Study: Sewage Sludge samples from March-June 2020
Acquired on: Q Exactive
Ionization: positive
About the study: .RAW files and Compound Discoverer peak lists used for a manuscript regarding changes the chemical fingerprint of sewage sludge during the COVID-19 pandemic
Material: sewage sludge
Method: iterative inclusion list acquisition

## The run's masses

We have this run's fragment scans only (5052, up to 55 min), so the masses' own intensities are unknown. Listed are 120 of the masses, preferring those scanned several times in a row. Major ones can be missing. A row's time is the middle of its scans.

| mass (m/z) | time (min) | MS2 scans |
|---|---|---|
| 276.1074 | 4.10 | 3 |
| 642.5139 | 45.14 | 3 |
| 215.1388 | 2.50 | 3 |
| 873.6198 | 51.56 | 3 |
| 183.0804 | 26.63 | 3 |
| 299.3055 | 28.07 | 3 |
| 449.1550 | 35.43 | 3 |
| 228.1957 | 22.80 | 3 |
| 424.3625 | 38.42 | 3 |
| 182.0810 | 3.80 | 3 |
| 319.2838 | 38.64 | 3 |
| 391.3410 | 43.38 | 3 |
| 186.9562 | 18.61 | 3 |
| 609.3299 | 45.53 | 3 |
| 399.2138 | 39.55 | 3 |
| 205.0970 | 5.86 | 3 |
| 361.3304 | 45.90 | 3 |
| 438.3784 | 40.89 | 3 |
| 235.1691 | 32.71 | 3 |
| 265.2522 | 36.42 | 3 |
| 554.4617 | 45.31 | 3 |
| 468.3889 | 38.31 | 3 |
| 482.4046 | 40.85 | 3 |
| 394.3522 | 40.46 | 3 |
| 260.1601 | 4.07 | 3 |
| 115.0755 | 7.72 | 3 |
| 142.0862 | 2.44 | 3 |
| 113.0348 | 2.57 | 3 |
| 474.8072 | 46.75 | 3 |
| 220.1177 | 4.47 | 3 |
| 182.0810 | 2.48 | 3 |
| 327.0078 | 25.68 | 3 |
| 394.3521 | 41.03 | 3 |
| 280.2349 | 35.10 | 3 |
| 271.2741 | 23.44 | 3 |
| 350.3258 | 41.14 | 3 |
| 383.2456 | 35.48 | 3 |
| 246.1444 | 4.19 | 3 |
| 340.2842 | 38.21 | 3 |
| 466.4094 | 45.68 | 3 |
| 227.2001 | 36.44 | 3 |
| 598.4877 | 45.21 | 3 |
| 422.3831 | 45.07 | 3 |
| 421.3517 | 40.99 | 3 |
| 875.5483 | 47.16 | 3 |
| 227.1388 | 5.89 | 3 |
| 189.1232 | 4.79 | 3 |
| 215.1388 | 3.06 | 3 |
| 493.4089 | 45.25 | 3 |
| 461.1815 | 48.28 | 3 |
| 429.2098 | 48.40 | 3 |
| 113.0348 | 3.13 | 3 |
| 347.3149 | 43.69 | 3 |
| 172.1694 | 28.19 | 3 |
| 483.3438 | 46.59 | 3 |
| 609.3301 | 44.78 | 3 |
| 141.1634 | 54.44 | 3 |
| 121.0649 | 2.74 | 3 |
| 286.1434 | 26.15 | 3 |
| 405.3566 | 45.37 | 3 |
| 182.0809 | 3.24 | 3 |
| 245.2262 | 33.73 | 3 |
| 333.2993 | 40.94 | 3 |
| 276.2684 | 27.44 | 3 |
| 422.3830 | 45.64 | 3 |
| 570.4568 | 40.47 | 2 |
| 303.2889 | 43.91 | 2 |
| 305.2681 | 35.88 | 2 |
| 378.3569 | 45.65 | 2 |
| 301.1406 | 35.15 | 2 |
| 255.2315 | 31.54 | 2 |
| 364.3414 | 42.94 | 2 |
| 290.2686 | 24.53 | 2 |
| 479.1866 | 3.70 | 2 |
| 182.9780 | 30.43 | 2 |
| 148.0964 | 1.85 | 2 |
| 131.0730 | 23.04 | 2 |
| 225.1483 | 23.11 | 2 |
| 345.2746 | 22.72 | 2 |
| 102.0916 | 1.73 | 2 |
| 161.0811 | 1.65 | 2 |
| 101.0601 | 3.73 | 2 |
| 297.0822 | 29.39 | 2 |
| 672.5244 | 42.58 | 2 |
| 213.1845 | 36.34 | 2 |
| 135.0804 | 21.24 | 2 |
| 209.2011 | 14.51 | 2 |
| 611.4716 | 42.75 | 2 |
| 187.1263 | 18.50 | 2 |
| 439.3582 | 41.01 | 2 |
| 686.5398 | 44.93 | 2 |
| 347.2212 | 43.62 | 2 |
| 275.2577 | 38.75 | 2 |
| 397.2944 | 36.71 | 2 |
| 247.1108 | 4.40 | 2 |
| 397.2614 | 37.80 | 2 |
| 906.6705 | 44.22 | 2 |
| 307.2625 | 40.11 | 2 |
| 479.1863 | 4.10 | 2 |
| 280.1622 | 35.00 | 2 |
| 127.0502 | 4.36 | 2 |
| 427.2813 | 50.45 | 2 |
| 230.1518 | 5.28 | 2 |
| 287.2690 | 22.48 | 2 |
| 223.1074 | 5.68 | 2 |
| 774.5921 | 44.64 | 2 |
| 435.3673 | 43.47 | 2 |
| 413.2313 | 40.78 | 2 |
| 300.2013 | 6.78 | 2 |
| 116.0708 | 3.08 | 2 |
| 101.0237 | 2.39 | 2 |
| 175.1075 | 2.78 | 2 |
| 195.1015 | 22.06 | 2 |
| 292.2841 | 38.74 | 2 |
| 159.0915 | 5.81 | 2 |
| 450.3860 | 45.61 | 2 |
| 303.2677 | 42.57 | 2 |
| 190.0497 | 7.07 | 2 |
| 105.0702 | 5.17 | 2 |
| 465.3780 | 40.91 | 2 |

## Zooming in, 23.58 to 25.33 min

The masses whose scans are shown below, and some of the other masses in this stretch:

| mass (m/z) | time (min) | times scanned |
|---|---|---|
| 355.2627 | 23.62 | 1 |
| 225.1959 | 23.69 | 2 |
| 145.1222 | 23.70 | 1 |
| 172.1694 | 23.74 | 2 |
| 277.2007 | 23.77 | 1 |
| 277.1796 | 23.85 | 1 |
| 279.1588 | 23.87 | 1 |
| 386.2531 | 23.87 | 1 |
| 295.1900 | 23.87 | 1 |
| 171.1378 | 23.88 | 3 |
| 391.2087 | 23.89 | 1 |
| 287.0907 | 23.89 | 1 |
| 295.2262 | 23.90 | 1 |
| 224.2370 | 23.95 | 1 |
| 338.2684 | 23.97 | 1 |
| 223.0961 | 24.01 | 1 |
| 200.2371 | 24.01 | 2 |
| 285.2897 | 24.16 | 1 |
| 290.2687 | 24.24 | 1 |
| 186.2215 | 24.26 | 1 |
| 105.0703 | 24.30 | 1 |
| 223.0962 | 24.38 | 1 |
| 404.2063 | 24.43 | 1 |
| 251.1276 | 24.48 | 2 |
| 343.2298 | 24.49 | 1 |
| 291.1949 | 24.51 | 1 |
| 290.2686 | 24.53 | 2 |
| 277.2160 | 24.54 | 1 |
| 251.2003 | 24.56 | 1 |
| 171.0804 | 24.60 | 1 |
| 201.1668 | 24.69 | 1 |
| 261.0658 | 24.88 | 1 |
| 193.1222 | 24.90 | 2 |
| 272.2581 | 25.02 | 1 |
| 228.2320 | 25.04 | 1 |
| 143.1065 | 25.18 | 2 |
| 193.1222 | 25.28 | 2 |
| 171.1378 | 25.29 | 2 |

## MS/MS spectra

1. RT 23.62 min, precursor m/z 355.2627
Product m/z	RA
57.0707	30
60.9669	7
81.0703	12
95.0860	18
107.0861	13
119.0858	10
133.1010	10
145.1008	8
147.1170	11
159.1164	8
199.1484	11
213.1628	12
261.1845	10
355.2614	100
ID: Small ions: 147.1170 C11H15+, 119.0858 C9H11+, 107.0861 C8H11+, 95.0860 C7H11+, 81.0703 C6H9+.

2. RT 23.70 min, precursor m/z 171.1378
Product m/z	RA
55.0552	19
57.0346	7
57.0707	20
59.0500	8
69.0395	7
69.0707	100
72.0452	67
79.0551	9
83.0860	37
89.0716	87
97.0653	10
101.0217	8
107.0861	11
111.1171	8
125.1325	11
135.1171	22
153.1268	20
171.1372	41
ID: Likely formula C10H18O2 ([M+H]+, ion C10H19O2+).
Peak assignments:
  m/z 171.1372 C10H19O2+ precursor
  m/z 135.1171 C10H15+
  m/z 125.1325 C9H17+
  m/z 111.1171 C8H15+
  m/z 107.0861 C8H11+
  m/z 97.0653 C6H9O+
  m/z 83.0860 C6H11+
  m/z 79.0551 C6H7+
  m/z 69.0707 C5H9+
  m/z 59.0500 C3H7O+
  m/z 57.0707 C4H9+
  m/z 57.0346 C3H5O+
  m/z 55.0552 C4H7+
Chance of each structure for C10H18O2 [M+H]+:
  3-hexenyl butyrate, CCC=CCCOC(=O)CCC: 0.24
  delta-Decalactone, CCCCCC1CCCC(=O)O1: 0.10
  Citronellic acid, CC(C)=CCCC(C)CC(=O)O: 0.06
  3Z-Hexenyl isobutyrate, CCC=CCCOC(=O)C(C)C: 0.04
  none of these: 0.56

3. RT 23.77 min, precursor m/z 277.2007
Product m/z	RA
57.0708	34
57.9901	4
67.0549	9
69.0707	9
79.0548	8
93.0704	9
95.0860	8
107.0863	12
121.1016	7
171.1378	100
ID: Likely formula C14H28O5 ([M+H]+, ion C14H29O5+). Likely class: Fatty Acyls.
Peak assignments:
  m/z 171.1378 C10H19O2+
  m/z 121.1016 C9H13+
  m/z 107.0863 C8H11+
  m/z 95.0860 C7H11+
  m/z 93.0704 C7H9+
  m/z 79.0548 C6H7+
  m/z 69.0707 C5H9+
  m/z 67.0549 C5H7+
  m/z 57.0708 C4H9+

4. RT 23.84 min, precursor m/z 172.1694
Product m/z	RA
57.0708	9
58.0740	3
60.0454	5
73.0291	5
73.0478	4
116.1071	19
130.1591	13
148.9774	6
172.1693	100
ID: Likely formula C10H21NO ([M+H]+, ion C10H22NO+).
Peak assignments:
  m/z 172.1693 C10H22NO+ precursor
  m/z 130.1591 C8H20N+
  m/z 116.1071 C6H14NO+
  m/z 60.0454 C2H6NO+
  m/z 57.0708 C4H9+

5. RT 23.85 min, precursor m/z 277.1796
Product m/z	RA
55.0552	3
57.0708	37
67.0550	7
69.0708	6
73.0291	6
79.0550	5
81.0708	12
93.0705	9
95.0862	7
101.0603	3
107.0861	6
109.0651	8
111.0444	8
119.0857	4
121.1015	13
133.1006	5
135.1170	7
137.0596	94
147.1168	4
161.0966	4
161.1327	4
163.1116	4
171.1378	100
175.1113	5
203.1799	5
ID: The ion is C17H25O3+.
Peak assignments:
  m/z 203.1799 C15H23+
  m/z 171.1378 C10H19O2+
  m/z 163.1116 C11H15O+
  m/z 147.1168 C11H15+
  m/z 137.0596 C8H9O2+
  m/z 135.1170 C10H15+
  m/z 133.1006 C10H13+
  m/z 121.1015 C9H13+
  m/z 111.0444 C6H7O2+
  m/z 109.0651 C7H9O+
  m/z 107.0861 C8H11+
  m/z 95.0862 C7H11+
  m/z 93.0705 C7H9+
  m/z 81.0708 C6H9+
  m/z 79.0550 C6H7+
  m/z 73.0291 C3H5O2+
  m/z 69.0708 C5H9+
  m/z 67.0550 C5H7+
  m/z 57.0708 C4H9+

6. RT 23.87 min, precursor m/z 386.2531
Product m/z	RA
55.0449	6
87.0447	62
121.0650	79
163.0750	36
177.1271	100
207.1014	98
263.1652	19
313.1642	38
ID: [M+NH4]+ of C20H32O6, probably Cc1cc(CCC(=O)OCCOCCOCCO)cc(C(C)(C)C)c1O. Likely class: Benzene and substituted derivatives.
Peak assignments:
  m/z 207.1014 C12H15O3+
  m/z 177.1271 C12H17O+
  m/z 163.0750 C10H11O2+
  m/z 121.0650 C8H9O+
  m/z 87.0447 C4H7O2+
Chance of each structure for C20H32O6 [M+NH4]+:
  Cc1cc(CCC(=O)OCCOCCOCCO)cc(C(C)(C)C)c1O: 0.80
  none of these: 0.20

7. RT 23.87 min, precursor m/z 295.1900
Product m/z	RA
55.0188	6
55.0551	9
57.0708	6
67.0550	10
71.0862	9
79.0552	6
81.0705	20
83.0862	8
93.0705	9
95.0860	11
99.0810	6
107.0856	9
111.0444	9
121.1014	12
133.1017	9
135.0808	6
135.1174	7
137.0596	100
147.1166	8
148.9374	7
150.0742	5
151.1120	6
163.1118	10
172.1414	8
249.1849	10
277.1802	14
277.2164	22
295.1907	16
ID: The ion is C17H27O4+.
Peak assignments:
  m/z 295.1907 C17H27O4+ precursor
  m/z 277.1802 C17H25O3+
  m/z 249.1849 C16H25O2+
  m/z 163.1118 C11H15O+
  m/z 151.1120 C10H15O+
  m/z 147.1166 C11H15+
  m/z 137.0596 C8H9O2+
  m/z 135.1174 C10H15+
  m/z 135.0808 C9H11O+
  m/z 133.1017 C10H13+
  m/z 121.1014 C9H13+
  m/z 111.0444 C6H7O2+
  m/z 107.0856 C8H11+
  m/z 99.0810 C6H11O+
  m/z 95.0860 C7H11+
  m/z 93.0705 C7H9+
  m/z 83.0862 C6H11+
  m/z 81.0705 C6H9+
  m/z 79.0552 C6H7+
  m/z 71.0862 C5H11+
  m/z 67.0550 C5H7+
  m/z 57.0708 C4H9+
  m/z 55.0551 C4H7+
  m/z 55.0188 C3H3O+

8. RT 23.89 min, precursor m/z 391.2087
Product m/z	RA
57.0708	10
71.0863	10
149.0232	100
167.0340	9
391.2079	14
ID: Appears at about the same time as scan 6, and together they fit one molecule, C20H32O6, as [M+NH4]+ there and [M+Na]+ here. [M+Na]+ of C20H32O6, probably Cc1cc(CCC(=O)OCCOCCOCCO)cc(C(C)(C)C)c1O. Likely class: Benzene and substituted derivatives. Another ion of the same compound would help confirm this.
Peak assignments:
  m/z 391.2079 C20H32NaO6+ precursor
  m/z 167.0340 C8H7O4+
  m/z 149.0232 C8H5O3+
  m/z 71.0863 C5H11+
  m/z 57.0708 C4H9+

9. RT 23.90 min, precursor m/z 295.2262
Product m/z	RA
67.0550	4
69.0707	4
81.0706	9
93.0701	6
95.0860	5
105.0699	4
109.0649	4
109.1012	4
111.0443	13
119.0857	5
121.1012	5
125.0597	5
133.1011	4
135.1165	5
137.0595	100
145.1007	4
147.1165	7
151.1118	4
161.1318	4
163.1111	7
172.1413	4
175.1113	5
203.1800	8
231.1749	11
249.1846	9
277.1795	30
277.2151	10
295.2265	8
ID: The ion is C18H31O3+.
Peak assignments:
  m/z 295.2265 C18H31O3+ precursor
  m/z 231.1749 C16H23O+
  m/z 203.1800 C15H23+
  m/z 151.1118 C10H15O+
  m/z 147.1165 C11H15+
  m/z 137.0595 C8H9O2+
  m/z 135.1165 C10H15+
  m/z 125.0597 C7H9O2+
  m/z 121.1012 C9H13+
  m/z 119.0857 C9H11+
  m/z 111.0443 C6H7O2+
  m/z 109.0649 C7H9O+
  m/z 105.0699 C8H9+
  m/z 95.0860 C7H11+
  m/z 93.0701 C7H9+
  m/z 81.0706 C6H9+
  m/z 67.0550 C5H7+

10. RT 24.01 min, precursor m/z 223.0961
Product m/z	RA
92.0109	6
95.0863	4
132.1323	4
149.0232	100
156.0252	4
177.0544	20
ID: Best structure, with high confidence: Diethyl phthalate, CCOC(=O)c1ccccc1C(=O)OCC (C12H14O4, [M+H]+). Likely class: Benzene and substituted derivatives.
Peak assignments:
  m/z 177.0544 C10H9O3+
  m/z 149.0232 C8H5O3+
  m/z 95.0863 C7H11+
Chance of each structure for C12H14O4 [M+H]+:
  Diethyl phthalate, CCOC(=O)c1ccccc1C(=O)OCC: 0.94
  none of these: 0.06

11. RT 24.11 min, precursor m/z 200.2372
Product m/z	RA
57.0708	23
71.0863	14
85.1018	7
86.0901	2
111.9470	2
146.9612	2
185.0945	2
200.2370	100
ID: The ion is C13H30N+. Likely class: Organonitrogen compounds.
Peak assignments:
  m/z 200.2370 C13H30N+ precursor
  m/z 85.1018 C6H13+
  m/z 71.0863 C5H11+
  m/z 57.0708 C4H9+

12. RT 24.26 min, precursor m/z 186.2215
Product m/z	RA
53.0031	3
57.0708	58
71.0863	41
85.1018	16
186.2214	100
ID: The ion is C12H28N+. Likely class: Organonitrogen compounds.
Peak assignments:
  m/z 186.2214 C12H28N+ precursor
  m/z 85.1018 C6H13+
  m/z 71.0863 C5H11+
  m/z 57.0708 C4H9+

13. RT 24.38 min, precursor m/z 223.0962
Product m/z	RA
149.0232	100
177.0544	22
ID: Best structure, with high confidence: Diethyl phthalate, CCOC(=O)c1ccccc1C(=O)OCC (C12H14O4, [M+H]+). Likely class: Benzene and substituted derivatives.
Peak assignments:
  m/z 177.0544 C10H9O3+
  m/z 149.0232 C8H5O3+
Chance of each structure for C12H14O4 [M+H]+:
  Diethyl phthalate, CCOC(=O)c1ccccc1C(=O)OCC: 0.94
  none of these: 0.06

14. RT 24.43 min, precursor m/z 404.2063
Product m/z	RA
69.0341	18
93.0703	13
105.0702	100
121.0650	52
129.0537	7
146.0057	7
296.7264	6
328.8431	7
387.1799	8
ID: Likely formula C22H26O6 ([M+NH4]+, ion C22H30NO6+).
Peak assignments:
  m/z 121.0650 C8H9O+
  m/z 105.0702 C8H9+
  m/z 93.0703 C7H9+
  m/z 69.0341 C4H5O+
Chance of each structure for C22H26O6 [M+NH4]+:
  Cc1ccc(C2OC3COC(c4ccc(C)cc4)OC3C(C(O)CO)O2)cc1: 0.47
  Cc1ccc(C2OCC(C(O)C(O)C3COC(c4ccc(C)cc4)O3)O2)cc1: 0.09
  Cc1ccccc1C1OC2COC(c3ccccc3C)OC2C(C(O)CO)O1: 0.04
  Cc1ccc(C2OCC(C3OC(c4ccc(C)cc4)OC3C(O)CO)O2)cc1: 0.03
  none of these: 0.37

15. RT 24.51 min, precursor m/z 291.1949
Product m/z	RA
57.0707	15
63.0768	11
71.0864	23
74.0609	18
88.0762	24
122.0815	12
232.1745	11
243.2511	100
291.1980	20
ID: Small ions: 88.0762 C4H10NO+.

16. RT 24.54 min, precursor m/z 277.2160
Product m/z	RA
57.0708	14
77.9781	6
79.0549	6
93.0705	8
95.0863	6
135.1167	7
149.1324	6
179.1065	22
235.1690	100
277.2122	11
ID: Likely formula C18H28O2 ([M+H]+, ion C18H29O2+).

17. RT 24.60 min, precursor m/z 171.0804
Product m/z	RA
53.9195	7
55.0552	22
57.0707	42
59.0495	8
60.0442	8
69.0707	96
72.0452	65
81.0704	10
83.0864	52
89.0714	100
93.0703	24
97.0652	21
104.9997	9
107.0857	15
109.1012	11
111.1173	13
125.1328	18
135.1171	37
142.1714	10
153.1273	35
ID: Small ions: 109.1012 C8H13+, 107.0857 C8H11+, 97.0652 C6H9O+, 93.0703 C7H9+, 81.0704 C6H9+.

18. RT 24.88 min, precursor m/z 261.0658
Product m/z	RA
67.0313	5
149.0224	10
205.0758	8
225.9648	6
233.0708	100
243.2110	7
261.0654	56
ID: Best ion formula, uncertain: C16H9N2O2+.
Peak assignments:
  m/z 261.0654 C16H9N2O2+ precursor
  m/z 233.0708 C15H9N2O+
  m/z 205.0758 C14H9N2+
Chance of each structure for C16H8N2O2 [M+H]+:
  2-(3-oxoindol-2-yl)indol-3-one, O=C1C(C2=Nc3ccccc3C2=O)=Nc2ccccc21: 0.22
  benzo[a]phenazine-1,2-dione, O=C1C=Cc2ccc3nc4ccccc4nc3c2C1=O: 0.07
  benzo[a]phenazine-3,4-dione, O=C1C=Cc2c(ccc3nc4ccccc4nc23)C1=O: 0.06
  none of these: 0.65

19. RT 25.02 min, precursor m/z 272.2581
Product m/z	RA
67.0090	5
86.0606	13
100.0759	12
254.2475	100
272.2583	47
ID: Likely formula C16H33NO2 ([M+H]+, ion C16H34NO2+).

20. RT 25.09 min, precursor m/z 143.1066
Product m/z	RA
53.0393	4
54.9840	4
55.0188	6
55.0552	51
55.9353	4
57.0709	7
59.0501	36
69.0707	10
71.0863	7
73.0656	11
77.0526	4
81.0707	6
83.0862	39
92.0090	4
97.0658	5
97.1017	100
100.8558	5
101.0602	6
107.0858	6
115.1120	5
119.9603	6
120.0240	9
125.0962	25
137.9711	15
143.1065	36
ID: [M+H]+ of C8H14O2; a weak lead is gamma-Octanolactone, CCCCC1CCC(=O)O1 or something close to it. Likely class: Lactones.
Peak assignments:
  m/z 143.1065 C8H15O2+ precursor
  m/z 125.0962 C8H13O+
  m/z 115.1120 C7H15O+
  m/z 107.0858 C8H11+
  m/z 101.0602 C5H9O2+
  m/z 97.1017 C7H13+
  m/z 97.0658 C6H9O+
  m/z 83.0862 C6H11+
  m/z 81.0707 C6H9+
  m/z 73.0656 C4H9O+
  m/z 71.0863 C5H11+
  m/z 69.0707 C5H9+
  m/z 59.0501 C3H7O+
  m/z 57.0709 C4H9+
  m/z 55.0552 C4H7+
  m/z 55.0188 C3H3O+
Chance of each structure for C8H14O2 [M+H]+:
  gamma-Octanolactone, CCCCC1CCC(=O)O1: 0.49
  CCCC1CCCC(=O)O1: 0.17
  none of these: 0.34

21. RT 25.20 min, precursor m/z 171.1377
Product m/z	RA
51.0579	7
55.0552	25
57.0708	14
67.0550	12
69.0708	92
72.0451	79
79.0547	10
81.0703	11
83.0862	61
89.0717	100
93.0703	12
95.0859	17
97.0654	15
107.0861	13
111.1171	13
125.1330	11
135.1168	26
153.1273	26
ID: Likely formula C10H18O2 ([M+H]+, ion C10H19O2+).
Peak assignments:
  m/z 153.1273 C10H17O+
  m/z 135.1168 C10H15+
  m/z 125.1330 C9H17+
  m/z 111.1171 C8H15+
  m/z 107.0861 C8H11+
  m/z 97.0654 C6H9O+
  m/z 95.0859 C7H11+
  m/z 93.0703 C7H9+
  m/z 83.0862 C6H11+
  m/z 81.0703 C6H9+
  m/z 79.0547 C6H7+
  m/z 69.0708 C5H9+
  m/z 67.0550 C5H7+
  m/z 57.0708 C4H9+
  m/z 55.0552 C4H7+
Chance of each structure for C10H18O2 [M+H]+:
  3-hexenyl butyrate, CCC=CCCOC(=O)CCC: 0.24
  delta-Decalactone, CCCCCC1CCCC(=O)O1: 0.10
  Citronellic acid, CC(C)=CCCC(C)CC(=O)O: 0.06
  3Z-Hexenyl isobutyrate, CCC=CCCOC(=O)C(C)C: 0.04
  none of these: 0.56

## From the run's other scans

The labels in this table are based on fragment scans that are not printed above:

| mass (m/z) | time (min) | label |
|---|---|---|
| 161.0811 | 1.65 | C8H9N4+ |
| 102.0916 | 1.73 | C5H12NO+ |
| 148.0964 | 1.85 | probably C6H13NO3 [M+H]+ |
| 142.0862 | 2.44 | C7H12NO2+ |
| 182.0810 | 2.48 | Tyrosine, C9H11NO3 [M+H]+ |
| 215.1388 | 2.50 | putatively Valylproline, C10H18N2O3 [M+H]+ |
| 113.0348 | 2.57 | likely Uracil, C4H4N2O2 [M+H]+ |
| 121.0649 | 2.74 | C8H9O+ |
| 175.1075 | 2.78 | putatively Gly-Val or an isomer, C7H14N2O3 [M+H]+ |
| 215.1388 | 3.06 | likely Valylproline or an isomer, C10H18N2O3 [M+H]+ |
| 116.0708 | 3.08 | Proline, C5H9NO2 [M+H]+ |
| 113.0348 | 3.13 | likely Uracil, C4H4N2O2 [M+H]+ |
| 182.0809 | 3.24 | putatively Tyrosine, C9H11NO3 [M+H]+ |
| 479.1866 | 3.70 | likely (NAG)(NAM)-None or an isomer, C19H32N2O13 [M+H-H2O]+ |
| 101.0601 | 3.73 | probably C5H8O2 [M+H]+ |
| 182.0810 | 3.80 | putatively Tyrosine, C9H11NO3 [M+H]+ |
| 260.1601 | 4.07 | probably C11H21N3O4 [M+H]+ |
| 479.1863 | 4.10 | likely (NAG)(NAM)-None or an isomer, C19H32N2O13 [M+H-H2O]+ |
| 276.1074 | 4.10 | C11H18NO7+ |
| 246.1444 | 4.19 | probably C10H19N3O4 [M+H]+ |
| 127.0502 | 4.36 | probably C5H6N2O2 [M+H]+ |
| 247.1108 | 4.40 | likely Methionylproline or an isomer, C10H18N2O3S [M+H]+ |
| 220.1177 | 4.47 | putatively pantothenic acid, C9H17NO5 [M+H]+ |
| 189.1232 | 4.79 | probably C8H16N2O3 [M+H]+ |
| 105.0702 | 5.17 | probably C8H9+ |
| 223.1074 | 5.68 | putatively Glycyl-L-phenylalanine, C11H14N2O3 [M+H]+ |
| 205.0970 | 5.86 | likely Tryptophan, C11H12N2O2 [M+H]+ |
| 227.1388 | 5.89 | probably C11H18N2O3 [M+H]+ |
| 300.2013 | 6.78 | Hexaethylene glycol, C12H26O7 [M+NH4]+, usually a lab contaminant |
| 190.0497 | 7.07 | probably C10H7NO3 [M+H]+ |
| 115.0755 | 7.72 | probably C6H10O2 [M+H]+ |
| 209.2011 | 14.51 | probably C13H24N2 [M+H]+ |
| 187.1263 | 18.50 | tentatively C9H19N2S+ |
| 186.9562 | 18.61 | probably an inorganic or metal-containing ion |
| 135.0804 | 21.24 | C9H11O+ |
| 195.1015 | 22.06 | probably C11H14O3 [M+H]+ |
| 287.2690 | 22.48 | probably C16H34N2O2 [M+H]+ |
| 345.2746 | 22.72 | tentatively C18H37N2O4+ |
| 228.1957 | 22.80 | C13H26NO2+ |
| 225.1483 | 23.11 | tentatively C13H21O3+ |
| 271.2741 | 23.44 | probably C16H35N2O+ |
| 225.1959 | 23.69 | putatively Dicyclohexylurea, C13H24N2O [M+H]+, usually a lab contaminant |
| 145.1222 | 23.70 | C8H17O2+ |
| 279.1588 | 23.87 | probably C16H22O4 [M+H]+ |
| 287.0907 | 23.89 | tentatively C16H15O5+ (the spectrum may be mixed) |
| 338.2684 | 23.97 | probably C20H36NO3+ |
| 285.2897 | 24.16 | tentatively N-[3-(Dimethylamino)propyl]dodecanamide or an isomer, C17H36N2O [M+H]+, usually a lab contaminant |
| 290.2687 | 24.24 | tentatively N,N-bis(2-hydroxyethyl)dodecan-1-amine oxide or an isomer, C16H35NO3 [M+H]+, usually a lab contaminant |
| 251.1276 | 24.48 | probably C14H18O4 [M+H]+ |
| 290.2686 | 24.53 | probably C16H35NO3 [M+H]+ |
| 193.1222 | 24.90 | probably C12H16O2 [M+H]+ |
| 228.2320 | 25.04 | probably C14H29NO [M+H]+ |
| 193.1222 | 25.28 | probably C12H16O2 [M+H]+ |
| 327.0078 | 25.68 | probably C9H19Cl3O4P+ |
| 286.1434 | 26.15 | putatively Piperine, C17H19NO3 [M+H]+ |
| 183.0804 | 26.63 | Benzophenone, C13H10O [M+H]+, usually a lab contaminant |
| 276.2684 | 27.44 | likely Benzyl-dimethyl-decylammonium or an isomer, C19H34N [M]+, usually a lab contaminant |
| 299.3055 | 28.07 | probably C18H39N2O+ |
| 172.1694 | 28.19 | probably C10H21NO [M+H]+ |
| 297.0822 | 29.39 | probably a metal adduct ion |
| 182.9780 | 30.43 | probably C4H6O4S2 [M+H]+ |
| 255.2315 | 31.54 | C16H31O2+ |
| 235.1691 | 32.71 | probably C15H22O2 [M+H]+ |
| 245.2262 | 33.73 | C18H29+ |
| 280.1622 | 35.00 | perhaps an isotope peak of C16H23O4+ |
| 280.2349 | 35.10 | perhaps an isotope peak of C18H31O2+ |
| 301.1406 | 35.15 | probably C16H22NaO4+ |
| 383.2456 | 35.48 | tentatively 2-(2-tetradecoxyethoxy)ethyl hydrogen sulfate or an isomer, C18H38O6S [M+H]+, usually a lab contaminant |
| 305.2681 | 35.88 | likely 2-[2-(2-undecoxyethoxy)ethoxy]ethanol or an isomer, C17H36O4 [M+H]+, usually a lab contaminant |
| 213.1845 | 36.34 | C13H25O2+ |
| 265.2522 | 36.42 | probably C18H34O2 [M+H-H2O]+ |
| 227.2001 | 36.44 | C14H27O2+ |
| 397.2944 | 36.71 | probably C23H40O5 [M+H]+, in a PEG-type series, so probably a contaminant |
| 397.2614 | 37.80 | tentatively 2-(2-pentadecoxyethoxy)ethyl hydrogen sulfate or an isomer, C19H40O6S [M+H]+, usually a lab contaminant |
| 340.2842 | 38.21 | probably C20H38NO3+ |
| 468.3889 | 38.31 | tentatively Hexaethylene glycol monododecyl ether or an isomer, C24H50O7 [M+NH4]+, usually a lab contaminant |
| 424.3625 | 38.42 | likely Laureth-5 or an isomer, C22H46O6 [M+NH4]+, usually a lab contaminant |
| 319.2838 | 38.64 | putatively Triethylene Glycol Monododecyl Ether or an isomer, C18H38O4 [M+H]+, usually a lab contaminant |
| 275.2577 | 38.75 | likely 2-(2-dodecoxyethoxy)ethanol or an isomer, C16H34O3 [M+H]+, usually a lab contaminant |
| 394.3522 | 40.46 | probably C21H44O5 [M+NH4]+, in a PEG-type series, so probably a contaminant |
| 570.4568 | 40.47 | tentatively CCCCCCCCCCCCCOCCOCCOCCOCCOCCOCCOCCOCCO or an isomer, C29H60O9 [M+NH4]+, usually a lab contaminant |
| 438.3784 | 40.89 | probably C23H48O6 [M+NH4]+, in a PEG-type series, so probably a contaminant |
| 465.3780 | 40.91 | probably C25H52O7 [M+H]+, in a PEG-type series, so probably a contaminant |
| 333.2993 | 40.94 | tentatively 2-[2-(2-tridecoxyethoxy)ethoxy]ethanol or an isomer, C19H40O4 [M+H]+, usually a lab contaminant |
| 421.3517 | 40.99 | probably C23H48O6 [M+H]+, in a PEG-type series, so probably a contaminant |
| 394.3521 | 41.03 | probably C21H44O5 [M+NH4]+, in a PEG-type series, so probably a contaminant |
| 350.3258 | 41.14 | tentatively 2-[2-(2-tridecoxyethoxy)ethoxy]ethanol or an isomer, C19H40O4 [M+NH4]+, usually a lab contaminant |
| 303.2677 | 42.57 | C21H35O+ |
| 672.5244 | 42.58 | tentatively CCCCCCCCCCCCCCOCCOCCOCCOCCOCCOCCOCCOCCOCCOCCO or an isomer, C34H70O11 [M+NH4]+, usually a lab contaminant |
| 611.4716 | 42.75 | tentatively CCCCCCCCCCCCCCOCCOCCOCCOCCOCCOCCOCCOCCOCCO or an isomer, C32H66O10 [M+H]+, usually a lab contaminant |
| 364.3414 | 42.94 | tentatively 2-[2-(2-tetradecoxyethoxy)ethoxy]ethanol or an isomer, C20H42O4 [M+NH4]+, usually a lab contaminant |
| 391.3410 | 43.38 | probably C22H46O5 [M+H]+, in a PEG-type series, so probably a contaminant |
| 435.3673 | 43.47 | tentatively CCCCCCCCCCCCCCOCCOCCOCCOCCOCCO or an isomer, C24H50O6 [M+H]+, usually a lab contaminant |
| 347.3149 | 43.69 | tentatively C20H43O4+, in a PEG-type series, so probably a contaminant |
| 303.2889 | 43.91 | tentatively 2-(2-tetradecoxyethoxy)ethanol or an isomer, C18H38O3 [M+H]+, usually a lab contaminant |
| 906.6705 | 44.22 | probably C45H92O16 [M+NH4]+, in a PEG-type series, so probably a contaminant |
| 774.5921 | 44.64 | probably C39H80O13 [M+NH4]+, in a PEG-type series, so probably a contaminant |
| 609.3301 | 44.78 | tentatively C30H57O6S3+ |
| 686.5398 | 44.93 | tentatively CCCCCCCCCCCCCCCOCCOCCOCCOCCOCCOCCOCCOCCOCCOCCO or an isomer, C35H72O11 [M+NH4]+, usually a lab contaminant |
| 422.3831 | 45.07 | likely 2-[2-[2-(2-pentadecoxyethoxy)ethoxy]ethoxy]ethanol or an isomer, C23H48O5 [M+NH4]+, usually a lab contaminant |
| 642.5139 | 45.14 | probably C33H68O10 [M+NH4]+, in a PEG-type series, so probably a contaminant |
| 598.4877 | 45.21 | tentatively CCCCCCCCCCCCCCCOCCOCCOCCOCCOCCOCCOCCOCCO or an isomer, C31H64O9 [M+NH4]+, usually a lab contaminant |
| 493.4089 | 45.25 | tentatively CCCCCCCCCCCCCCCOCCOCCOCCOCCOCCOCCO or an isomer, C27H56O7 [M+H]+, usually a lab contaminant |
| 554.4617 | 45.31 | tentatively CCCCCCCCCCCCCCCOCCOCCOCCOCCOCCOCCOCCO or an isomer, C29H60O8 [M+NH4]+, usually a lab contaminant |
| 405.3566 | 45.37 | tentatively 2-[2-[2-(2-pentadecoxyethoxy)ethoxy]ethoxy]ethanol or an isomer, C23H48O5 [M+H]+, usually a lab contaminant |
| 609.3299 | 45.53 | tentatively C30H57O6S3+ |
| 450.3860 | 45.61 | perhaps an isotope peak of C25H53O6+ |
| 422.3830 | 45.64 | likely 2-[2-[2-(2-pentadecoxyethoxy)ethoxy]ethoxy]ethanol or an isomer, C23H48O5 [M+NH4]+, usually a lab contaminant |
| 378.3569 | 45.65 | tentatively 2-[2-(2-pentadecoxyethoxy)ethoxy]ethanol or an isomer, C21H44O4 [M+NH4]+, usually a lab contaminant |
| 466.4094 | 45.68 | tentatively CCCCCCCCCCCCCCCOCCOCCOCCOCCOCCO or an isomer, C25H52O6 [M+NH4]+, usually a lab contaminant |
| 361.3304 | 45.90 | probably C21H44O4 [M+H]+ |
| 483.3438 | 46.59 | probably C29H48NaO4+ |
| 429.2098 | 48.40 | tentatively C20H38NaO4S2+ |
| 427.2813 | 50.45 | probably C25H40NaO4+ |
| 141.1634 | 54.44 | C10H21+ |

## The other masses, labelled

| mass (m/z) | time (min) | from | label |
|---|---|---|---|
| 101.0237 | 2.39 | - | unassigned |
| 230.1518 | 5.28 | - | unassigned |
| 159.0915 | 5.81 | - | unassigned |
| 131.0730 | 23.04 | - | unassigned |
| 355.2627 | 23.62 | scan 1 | unassigned |
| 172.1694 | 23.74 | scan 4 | probably C10H21NO [M+H]+ |
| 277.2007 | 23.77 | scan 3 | probably C14H28O5 [M+H]+ |
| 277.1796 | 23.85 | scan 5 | C17H25O3+ |
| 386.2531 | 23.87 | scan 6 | likely Cc1cc(CCC(=O)OCCOCCOCCO)cc(C(C)(C)C)c1O, C20H32O6 [M+NH4]+, usually a lab contaminant |
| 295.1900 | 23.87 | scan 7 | C17H27O4+ |
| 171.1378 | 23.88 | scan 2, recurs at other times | probably C10H18O2 [M+H]+ (perhaps background, or a peak's tail) |
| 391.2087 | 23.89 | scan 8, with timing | probably [M+Na]+ of the molecule that gives 386.2531 (likely Cc1cc(CCC(=O)OCCOCCOCCO)cc(C(C)(C)C)c1O), usually a lab contaminant |
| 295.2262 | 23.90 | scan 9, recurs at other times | C18H31O3+ (perhaps background, or a peak's tail) |
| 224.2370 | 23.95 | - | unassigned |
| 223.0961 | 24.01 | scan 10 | Diethyl phthalate, C12H14O4 [M+H]+, usually a lab contaminant |
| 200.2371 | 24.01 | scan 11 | C13H30N+ |
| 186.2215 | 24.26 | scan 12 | C12H28N+ |
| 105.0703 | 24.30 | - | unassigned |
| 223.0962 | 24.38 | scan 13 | Diethyl phthalate, C12H14O4 [M+H]+, usually a lab contaminant |
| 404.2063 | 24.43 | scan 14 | probably C22H26O6 [M+NH4]+ |
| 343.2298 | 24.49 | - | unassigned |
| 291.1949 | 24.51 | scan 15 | unassigned |
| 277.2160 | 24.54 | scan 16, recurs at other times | probably C18H28O2 [M+H]+ (perhaps background, or a peak's tail) |
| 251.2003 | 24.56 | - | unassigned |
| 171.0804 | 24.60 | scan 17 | unassigned |
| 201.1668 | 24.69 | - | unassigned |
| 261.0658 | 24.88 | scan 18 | tentatively C16H9N2O2+ |
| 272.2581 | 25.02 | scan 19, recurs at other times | probably C16H33NO2 [M+H]+ (perhaps background, or a peak's tail) |
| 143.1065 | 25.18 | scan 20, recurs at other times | tentatively gamma-Octanolactone or an isomer, C8H14O2 [M+H]+ (perhaps background, or a peak's tail) |
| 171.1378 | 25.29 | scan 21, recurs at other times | probably C10H18O2 [M+H]+ (perhaps background, or a peak's tail) |
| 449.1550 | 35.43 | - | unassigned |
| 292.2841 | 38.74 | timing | probably [M+NH4]+ of the molecule that gives 275.2577 (likely 2-(2-dodecoxyethoxy)ethanol or an isomer), usually a lab contaminant |
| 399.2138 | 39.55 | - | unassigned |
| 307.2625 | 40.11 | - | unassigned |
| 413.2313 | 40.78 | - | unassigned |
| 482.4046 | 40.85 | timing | probably [M+NH4]+ of the molecule that gives 465.3780 (C25H52O7), in a PEG-type series, so probably a contaminant |
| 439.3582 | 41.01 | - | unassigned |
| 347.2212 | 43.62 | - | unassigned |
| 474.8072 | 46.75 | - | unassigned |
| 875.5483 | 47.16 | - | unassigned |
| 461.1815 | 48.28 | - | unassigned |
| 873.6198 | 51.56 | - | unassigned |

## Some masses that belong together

- At 23.87 min, 2 masses probably come from one molecule, likely Cc1cc(CCC(=O)OCCOCCOCCO)cc(C(C)(C)C)c1O (C20H32O6), usually a lab contaminant: 386.2531 [M+NH4]+ and 391.2087 [M+Na]+.
- At 38.75 min, 2 masses probably come from one molecule, likely 2-(2-dodecoxyethoxy)ethanol or an isomer (C16H34O3), usually a lab contaminant: 275.2577 [M+H]+ and 292.2841 [M+NH4]+.
- At 40.91 min, 2 masses probably come from one molecule, C25H52O7, in a PEG-type series, so probably a contaminant: 465.3780 [M+H]+ and 482.4046 [M+NH4]+.